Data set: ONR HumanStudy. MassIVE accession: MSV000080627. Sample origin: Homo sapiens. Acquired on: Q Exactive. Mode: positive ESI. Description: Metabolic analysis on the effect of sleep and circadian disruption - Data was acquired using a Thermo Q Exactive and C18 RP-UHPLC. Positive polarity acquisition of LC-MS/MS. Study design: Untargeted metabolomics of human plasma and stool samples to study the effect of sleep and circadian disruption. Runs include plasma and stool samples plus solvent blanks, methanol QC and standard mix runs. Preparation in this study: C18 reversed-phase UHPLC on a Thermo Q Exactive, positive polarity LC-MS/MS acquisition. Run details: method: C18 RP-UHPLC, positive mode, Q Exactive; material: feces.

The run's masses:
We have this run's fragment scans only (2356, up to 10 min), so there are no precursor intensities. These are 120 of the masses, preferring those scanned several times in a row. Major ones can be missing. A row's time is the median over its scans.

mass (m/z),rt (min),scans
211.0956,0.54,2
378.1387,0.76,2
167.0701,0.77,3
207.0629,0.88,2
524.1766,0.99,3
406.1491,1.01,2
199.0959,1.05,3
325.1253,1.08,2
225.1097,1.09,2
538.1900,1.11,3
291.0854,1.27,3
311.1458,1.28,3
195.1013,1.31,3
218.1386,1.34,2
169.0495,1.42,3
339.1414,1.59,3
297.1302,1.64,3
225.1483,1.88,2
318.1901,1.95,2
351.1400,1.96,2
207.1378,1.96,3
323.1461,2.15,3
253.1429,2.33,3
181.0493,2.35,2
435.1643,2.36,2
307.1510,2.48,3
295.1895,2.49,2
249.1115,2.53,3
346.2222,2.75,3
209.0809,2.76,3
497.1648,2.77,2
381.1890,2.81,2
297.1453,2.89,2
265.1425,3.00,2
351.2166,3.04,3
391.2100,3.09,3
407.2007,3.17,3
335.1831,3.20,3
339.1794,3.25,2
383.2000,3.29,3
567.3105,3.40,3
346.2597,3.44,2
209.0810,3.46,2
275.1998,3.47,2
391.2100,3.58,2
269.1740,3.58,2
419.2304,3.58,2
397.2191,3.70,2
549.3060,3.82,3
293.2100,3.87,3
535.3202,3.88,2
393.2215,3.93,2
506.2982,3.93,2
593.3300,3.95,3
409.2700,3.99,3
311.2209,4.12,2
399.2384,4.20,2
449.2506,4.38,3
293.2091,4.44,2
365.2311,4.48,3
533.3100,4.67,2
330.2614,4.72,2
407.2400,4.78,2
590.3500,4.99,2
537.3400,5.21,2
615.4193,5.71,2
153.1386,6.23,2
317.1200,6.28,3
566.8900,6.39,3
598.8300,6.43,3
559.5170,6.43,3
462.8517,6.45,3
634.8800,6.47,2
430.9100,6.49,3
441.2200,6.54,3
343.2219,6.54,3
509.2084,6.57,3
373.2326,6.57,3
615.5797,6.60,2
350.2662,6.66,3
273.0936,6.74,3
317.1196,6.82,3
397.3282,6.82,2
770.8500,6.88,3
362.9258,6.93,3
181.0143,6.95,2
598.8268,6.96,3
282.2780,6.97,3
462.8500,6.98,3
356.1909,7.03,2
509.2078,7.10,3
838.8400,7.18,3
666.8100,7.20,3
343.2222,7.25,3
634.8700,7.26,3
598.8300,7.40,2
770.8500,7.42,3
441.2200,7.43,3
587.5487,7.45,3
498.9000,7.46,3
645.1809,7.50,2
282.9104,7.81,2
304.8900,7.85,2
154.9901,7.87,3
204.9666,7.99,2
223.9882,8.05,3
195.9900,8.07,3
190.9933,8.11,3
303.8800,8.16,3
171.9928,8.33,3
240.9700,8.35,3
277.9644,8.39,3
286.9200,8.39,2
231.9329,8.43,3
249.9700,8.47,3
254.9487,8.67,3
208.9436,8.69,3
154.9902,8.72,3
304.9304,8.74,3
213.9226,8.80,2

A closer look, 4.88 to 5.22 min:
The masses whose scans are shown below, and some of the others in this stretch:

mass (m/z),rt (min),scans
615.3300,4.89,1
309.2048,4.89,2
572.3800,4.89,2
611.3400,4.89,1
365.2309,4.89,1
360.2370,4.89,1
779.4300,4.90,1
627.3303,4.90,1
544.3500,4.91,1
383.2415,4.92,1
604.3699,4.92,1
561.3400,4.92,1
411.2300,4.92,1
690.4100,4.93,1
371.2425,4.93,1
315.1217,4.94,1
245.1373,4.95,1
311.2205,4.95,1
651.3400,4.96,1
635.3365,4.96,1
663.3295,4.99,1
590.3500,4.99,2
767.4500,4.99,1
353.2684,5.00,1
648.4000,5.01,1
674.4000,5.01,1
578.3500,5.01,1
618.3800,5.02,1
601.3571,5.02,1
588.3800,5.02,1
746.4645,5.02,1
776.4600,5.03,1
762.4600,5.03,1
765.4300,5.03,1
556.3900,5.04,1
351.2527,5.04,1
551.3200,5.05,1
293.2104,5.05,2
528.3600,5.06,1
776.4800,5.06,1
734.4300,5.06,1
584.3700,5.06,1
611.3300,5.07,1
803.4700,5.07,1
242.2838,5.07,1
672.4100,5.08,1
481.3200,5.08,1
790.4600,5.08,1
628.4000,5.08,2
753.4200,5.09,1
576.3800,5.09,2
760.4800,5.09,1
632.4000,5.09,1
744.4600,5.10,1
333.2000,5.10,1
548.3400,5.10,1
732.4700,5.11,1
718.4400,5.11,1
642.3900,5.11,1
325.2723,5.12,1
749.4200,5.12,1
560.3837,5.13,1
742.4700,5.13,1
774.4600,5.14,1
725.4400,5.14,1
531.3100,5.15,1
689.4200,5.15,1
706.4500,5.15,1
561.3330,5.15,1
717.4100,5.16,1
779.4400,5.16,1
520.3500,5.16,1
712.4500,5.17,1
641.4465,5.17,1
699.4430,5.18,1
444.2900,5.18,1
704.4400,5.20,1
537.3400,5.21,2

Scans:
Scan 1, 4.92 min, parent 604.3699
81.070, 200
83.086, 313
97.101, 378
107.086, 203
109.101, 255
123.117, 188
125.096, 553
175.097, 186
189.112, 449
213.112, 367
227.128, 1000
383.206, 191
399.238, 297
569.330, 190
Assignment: Assigned ions: 227.128 C12H19O4+, 189.112 C9H17O4+. Likely formula C30H50O11 ([M+NH4]+, ion C30H54NO11+). (p = 0.99)

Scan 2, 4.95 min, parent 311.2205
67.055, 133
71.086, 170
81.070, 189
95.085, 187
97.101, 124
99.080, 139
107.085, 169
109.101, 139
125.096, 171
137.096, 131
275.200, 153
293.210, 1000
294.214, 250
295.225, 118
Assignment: Assigned product ions: 293.210 C18H29O3+, 95.085 C7H11+, 81.070 C6H9+. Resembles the [M+H-H2O]+ spectrum of 8-hydroxy-8-(3-octyloxiran-2-yl)octanoic acid (CCCCCCCCC1OC1C(O)CCCCCCC(=O)O, m/z 297.2424); the precursor differs by +O -H2. 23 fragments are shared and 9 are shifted. Ion formula C18H31O4+. Treat the relationship as a lead only.

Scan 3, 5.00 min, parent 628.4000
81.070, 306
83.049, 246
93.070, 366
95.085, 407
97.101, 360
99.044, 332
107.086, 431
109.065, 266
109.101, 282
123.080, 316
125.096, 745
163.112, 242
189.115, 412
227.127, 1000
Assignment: Fragments with one fitting formula: 107.086 C8H11+, 97.101 C7H13+, 95.085 C7H11+, 93.070 C7H9+, 81.070 C6H9+. Formula candidates: C40H54NO5+, score 0.11. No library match.

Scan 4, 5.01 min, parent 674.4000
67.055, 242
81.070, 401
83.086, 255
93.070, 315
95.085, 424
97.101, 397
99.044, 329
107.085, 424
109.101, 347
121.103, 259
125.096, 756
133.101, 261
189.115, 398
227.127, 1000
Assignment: Fragments with one fitting formula: 109.101 C8H13+, 107.085 C8H11+, 97.101 C7H13+, 95.085 C7H11+, 81.070 C6H9+. Formula candidates: C34H61NO10P+, score 0.13. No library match.

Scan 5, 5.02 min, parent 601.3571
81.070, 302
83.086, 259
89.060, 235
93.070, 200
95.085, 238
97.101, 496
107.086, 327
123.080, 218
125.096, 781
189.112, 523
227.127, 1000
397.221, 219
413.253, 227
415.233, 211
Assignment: Composition C31H53O11+; not identified further. Another ion of the same compound would help confirm this. (p = 0.95)

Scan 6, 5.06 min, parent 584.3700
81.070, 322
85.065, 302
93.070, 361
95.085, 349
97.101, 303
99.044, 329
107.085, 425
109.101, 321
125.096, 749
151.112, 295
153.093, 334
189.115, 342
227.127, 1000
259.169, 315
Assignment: Fragments with one fitting formula: 109.101 C8H13+, 107.085 C8H11+, 95.085 C7H11+, 93.070 C7H9+, 81.070 C6H9+. No formula scored well. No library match.

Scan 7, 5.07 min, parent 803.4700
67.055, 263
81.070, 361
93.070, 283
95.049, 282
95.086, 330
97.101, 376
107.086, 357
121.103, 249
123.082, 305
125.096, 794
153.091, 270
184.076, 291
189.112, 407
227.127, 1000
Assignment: Fragments with one fitting formula: 107.086 C8H11+, 97.101 C7H13+, 95.086 C7H11+, 93.070 C7H9+, 81.070 C6H9+. No formula scored well. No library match.

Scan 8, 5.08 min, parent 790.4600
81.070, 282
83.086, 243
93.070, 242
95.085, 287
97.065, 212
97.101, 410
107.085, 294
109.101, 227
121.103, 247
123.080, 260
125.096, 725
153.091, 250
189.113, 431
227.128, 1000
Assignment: Fragments with one fitting formula: 107.085 C8H11+, 97.101 C7H13+, 95.085 C7H11+, 83.086 C6H11+, 81.070 C6H9+. No formula scored well. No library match.

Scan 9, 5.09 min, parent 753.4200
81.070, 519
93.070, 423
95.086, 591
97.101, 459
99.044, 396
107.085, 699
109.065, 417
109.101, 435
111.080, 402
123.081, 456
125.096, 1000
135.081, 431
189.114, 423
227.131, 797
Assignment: Fragments with one fitting formula: 109.101 C8H13+, 107.085 C8H11+, 97.101 C7H13+, 95.086 C7H11+, 81.070 C6H9+. No formula scored well. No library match.

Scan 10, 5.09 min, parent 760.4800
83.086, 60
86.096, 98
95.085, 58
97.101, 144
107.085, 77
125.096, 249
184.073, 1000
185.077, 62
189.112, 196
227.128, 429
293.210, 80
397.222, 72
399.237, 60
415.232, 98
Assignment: Fragments with one fitting formula: 107.085 C8H11+, 97.101 C7H13+, 95.085 C7H11+, 86.096 C5H12N+, 83.086 C6H11+. No formula scored well. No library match.

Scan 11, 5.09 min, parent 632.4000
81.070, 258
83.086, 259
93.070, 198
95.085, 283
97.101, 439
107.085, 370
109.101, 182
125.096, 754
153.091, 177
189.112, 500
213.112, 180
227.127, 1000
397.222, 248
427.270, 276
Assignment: Fragment formulas: 227.127 C12H19O4+, 189.112 C9H17O4+, 107.085 C8H11+, 97.101 C7H13+. Tentative composition C32H58NO11+.

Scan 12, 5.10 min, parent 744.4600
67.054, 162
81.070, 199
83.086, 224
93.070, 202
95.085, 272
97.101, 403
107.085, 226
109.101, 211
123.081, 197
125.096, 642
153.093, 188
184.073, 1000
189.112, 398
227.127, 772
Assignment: Assigned product ions: 227.127 C12H19O4+, 184.073 C5H15NO4P+, 97.101 C7H13+. PC 34:9, C42H66NO8P, [M+H]+; phosphatidylcholine by its class-specific fragments.

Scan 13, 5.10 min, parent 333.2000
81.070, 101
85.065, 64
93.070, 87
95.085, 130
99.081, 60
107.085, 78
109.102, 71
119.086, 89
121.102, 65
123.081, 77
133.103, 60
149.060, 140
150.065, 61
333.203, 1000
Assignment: Fragments with one fitting formula: 119.086 C9H11+, 107.085 C8H11+, 95.085 C7H11+, 93.070 C7H9+, 81.070 C6H9+. No formula scored well. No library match.

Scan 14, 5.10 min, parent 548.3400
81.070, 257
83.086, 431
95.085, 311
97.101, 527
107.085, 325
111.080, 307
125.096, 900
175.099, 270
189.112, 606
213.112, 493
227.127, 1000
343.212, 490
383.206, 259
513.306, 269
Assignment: Peaks explained: 227.127 C12H19O4+, 189.112 C9H17O4+, 97.101 C7H13+. Composition C27H50NO10+; not identified further. (p = 1.00)

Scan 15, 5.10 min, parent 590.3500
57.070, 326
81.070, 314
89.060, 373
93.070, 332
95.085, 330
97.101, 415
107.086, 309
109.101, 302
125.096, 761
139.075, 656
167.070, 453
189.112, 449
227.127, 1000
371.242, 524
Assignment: Fragments with one fitting formula: 97.101 C7H13+, 95.085 C7H11+, 93.070 C7H9+, 89.060 C4H9O2+, 57.070 C4H9+. Often a marker: 89.060 (polyethylene glycol unit); isomers are possible. Formula candidates: C29H52NO11+, score 0.10. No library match.

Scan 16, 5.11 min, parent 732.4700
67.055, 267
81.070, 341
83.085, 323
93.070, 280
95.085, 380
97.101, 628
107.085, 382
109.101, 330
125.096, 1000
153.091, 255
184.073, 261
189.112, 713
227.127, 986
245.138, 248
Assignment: Fragments with one fitting formula: 109.101 C8H13+, 107.085 C8H11+, 97.101 C7H13+, 95.085 C7H11+, 81.070 C6H9+. Formula candidates: C41H66NO10+, score 0.10. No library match.

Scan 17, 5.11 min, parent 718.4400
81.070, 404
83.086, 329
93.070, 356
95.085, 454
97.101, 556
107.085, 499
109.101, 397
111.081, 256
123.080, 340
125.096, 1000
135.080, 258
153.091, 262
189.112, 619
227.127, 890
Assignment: Fragments with one fitting formula: 109.101 C8H13+, 107.085 C8H11+, 97.101 C7H13+, 95.085 C7H11+, 81.070 C6H9+. No formula scored well. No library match.

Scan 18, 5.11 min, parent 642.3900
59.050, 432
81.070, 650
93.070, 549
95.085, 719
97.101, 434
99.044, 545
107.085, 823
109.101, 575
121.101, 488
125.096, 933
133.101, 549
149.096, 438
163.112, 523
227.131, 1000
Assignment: Fragments with one fitting formula: 109.101 C8H13+, 107.085 C8H11+, 95.085 C7H11+, 93.070 C7H9+, 81.070 C6H9+. No formula scored well. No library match.

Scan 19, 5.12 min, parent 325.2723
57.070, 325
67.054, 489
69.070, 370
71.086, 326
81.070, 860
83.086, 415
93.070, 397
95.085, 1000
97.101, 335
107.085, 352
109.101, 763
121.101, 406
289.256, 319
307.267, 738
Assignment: Assigned ions: 95.085 C7H11+, 81.070 C6H9+. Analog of FA 18:1; mass difference +42.0106, +C2H2O. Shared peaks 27, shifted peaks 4. So [M+H]+ of C20H36O3. Treat the relationship as a lead only.

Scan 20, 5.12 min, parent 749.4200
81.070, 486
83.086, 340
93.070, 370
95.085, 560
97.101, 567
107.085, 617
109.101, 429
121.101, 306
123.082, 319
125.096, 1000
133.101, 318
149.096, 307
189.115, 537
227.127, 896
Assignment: Fragments with one fitting formula: 109.101 C8H13+, 107.085 C8H11+, 97.101 C7H13+, 95.085 C7H11+, 81.070 C6H9+. No formula scored well. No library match.

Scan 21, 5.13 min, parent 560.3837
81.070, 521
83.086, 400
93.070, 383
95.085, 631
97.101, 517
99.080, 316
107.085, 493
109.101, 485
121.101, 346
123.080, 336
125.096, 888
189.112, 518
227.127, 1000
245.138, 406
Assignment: Fragments with one fitting formula: 109.101 C8H13+, 107.085 C8H11+, 97.101 C7H13+, 95.085 C7H11+, 81.070 C6H9+. No formula scored well. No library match.

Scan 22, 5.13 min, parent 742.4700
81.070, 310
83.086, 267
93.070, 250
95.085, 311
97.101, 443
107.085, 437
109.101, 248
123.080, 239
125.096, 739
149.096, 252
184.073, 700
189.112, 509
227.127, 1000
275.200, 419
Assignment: Fragments with one fitting formula: 107.085 C8H11+, 97.101 C7H13+, 95.085 C7H11+, 83.086 C6H11+, 81.070 C6H9+. No formula scored well. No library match.

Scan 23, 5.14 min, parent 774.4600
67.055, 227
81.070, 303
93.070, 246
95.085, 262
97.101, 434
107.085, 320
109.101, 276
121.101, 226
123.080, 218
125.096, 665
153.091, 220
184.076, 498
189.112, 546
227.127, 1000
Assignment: Fragments with one fitting formula: 109.101 C8H13+, 107.085 C8H11+, 97.101 C7H13+, 95.085 C7H11+, 81.070 C6H9+. No formula scored well. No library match.

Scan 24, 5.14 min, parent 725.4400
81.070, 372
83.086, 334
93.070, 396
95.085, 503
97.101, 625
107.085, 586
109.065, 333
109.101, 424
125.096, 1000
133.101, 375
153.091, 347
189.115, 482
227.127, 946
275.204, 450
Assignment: Fragments with one fitting formula: 109.101 C8H13+, 107.085 C8H11+, 97.101 C7H13+, 95.085 C7H11+, 93.070 C7H9+. No formula scored well. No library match.

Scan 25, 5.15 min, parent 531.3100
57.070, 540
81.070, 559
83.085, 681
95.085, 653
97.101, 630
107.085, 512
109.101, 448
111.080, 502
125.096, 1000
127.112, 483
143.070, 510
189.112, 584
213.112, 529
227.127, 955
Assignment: Fragments with one fitting formula: 97.101 C7H13+, 95.085 C7H11+, 83.085 C6H11+, 81.070 C6H9+, 57.070 C4H9+. Formula candidates: C26H47N2O7S+, score 0.42; C34H43O5+, score 0.11. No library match.

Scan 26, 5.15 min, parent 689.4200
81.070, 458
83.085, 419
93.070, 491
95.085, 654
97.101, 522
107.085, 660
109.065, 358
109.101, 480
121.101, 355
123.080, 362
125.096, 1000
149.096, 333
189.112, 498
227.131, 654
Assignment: Tentative composition C34H61N2O12+. Another ion of the same compound would help confirm this. (p = 0.59)

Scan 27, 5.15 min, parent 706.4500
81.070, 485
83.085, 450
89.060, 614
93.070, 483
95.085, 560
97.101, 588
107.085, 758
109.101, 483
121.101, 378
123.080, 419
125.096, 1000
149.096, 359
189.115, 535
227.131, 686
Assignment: Fragments with one fitting formula: 107.085 C8H11+, 97.101 C7H13+, 95.085 C7H11+, 89.060 C4H9O2+, 81.070 C6H9+. Often a marker: 89.060 (polyethylene glycol unit); isomers are possible. Formula candidates: C39H64NO10+, score 0.13. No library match.

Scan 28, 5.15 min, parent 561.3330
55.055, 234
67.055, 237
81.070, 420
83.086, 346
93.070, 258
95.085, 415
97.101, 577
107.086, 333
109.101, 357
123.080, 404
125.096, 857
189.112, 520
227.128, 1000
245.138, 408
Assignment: Fragments with one fitting formula: 109.101 C8H13+, 97.101 C7H13+, 95.085 C7H11+, 83.086 C6H11+, 81.070 C6H9+. Formula candidates: C32H50O6P+, score 0.29. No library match.

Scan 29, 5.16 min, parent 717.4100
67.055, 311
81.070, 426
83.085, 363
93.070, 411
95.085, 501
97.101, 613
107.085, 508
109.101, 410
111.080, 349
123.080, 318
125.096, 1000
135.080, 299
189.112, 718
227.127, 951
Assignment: Fragments with one fitting formula: 107.085 C8H11+, 97.101 C7H13+, 95.085 C7H11+, 93.070 C7H9+, 81.070 C6H9+. No formula scored well. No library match.

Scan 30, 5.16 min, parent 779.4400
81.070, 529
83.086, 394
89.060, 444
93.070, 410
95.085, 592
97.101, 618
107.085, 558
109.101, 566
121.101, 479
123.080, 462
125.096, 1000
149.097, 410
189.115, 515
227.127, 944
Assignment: Fragments with one fitting formula: 109.101 C8H13+, 107.085 C8H11+, 97.101 C7H13+, 95.085 C7H11+, 81.070 C6H9+. No formula scored well. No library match.

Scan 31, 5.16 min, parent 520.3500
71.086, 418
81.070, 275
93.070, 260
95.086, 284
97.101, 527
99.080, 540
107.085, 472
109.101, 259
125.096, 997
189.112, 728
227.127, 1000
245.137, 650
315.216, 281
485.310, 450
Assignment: Neutral losses: H2O + NH3 to 485.310. Fragment formulas: 245.137 C12H21O5+, 227.127 C12H19O4+, 189.112 C9H17O4+. Likely formula C26H46O9 ([M+NH4]+, ion C26H50NO9+). (p = 0.76)

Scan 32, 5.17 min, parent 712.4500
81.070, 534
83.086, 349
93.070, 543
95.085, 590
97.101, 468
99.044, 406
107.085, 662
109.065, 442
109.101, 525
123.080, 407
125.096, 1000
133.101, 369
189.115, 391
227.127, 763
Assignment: Fragments with one fitting formula: 109.101 C8H13+, 107.085 C8H11+, 95.085 C7H11+, 93.070 C7H9+, 81.070 C6H9+. No formula scored well. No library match.

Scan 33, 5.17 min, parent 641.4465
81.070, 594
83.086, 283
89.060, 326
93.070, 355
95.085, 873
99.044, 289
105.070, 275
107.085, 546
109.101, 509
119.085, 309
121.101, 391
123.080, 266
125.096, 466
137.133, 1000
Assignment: Fragments with one fitting formula: 137.133 C10H17+, 109.101 C8H13+, 107.085 C8H11+, 95.085 C7H11+, 81.070 C6H9+. Formula candidates: C32H65O12+, score 0.24. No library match.

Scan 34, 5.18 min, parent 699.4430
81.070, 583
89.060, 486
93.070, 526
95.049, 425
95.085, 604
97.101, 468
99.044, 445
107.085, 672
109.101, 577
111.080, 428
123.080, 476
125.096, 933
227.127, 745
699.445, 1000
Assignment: Fragments with one fitting formula: 109.101 C8H13+, 107.085 C8H11+, 95.085 C7H11+, 93.070 C7H9+, 81.070 C6H9+. Formula candidates: C46H56FN4O+, score 0.38; C43H57F2N4O2+, score 0.16. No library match.

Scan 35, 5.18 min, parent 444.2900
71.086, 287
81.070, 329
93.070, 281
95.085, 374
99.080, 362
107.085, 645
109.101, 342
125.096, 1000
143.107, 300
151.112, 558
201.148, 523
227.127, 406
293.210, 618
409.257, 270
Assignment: Assigned ions: 293.210 C18H29O3+, 107.085 C8H11+. Likely formula C23H38O7 ([M+NH4]+, ion C23H42NO7+). (p = 0.96)

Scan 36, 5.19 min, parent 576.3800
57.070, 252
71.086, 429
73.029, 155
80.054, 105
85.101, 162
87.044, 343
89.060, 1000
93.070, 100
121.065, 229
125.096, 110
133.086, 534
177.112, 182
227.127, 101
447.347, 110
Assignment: Fragments with one fitting formula: 89.060 C4H9O2+, 87.044 C4H7O2+, 85.101 C6H13+, 71.086 C5H11+, 57.070 C4H9+. Often a marker: 89.060 (polyethylene glycol unit); isomers are possible. No formula scored well. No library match.

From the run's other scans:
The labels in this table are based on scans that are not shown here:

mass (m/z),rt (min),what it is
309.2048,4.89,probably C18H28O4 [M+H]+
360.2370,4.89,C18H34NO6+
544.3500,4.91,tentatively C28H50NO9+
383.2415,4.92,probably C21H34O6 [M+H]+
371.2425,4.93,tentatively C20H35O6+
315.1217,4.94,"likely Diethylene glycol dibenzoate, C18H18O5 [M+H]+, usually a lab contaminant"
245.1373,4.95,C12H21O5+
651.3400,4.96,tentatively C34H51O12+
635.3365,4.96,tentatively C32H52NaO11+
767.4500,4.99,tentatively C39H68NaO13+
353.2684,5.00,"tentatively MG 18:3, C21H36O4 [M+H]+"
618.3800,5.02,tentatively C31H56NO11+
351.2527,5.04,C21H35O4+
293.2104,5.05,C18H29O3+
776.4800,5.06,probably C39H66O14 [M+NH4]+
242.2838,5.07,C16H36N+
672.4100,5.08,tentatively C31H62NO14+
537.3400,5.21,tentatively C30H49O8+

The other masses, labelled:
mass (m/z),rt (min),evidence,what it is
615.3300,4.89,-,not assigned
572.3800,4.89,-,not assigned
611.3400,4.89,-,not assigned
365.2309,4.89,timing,probably [M+H-H2O]+ of the molecule that gives 383.2415 (C21H34O6)
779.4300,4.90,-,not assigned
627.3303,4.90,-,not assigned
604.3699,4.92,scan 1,probably C30H50O11 [M+NH4]+
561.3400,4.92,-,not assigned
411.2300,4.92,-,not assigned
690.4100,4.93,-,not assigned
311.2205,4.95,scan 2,C18H31O4+
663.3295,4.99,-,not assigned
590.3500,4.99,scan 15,not assigned
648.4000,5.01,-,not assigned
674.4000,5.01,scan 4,not assigned
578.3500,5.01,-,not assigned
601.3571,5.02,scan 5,probably C31H53O11+
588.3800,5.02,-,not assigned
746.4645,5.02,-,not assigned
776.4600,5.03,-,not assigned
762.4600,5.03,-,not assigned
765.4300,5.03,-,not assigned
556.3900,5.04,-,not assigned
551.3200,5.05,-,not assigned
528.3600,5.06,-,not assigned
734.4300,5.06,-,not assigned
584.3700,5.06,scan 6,not assigned
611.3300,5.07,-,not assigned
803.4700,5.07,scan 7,not assigned
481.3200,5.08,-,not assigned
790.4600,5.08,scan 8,not assigned
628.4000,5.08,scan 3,not assigned
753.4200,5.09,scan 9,not assigned
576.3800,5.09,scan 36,not assigned
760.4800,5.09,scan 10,not assigned
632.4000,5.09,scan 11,tentatively C32H58NO11+
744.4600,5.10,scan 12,"PC 34:9, C42H66NO8P [M+H]+"
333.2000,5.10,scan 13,not assigned
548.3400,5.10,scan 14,C27H50NO10+
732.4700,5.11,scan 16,not assigned
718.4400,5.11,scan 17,not assigned
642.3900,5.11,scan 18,not assigned
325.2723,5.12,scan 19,probably C20H36O3 [M+H]+
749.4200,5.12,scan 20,not assigned
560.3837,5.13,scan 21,not assigned
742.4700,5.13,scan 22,not assigned
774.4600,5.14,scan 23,not assigned
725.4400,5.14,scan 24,not assigned
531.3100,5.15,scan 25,not assigned
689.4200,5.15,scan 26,tentatively C34H61N2O12+
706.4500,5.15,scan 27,not assigned
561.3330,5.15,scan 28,not assigned
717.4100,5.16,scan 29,not assigned
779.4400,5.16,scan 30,not assigned
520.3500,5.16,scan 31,probably C26H46O9 [M+NH4]+
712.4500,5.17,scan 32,not assigned
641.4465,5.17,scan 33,not assigned
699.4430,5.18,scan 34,not assigned
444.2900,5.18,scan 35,probably C23H38O7 [M+NH4]+
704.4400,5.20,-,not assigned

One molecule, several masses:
- At 4.92 min, 2 masses probably come from one molecule, C21H34O6: 383.2415 [M+H]+ and 365.2309 [M+H-H2O]+.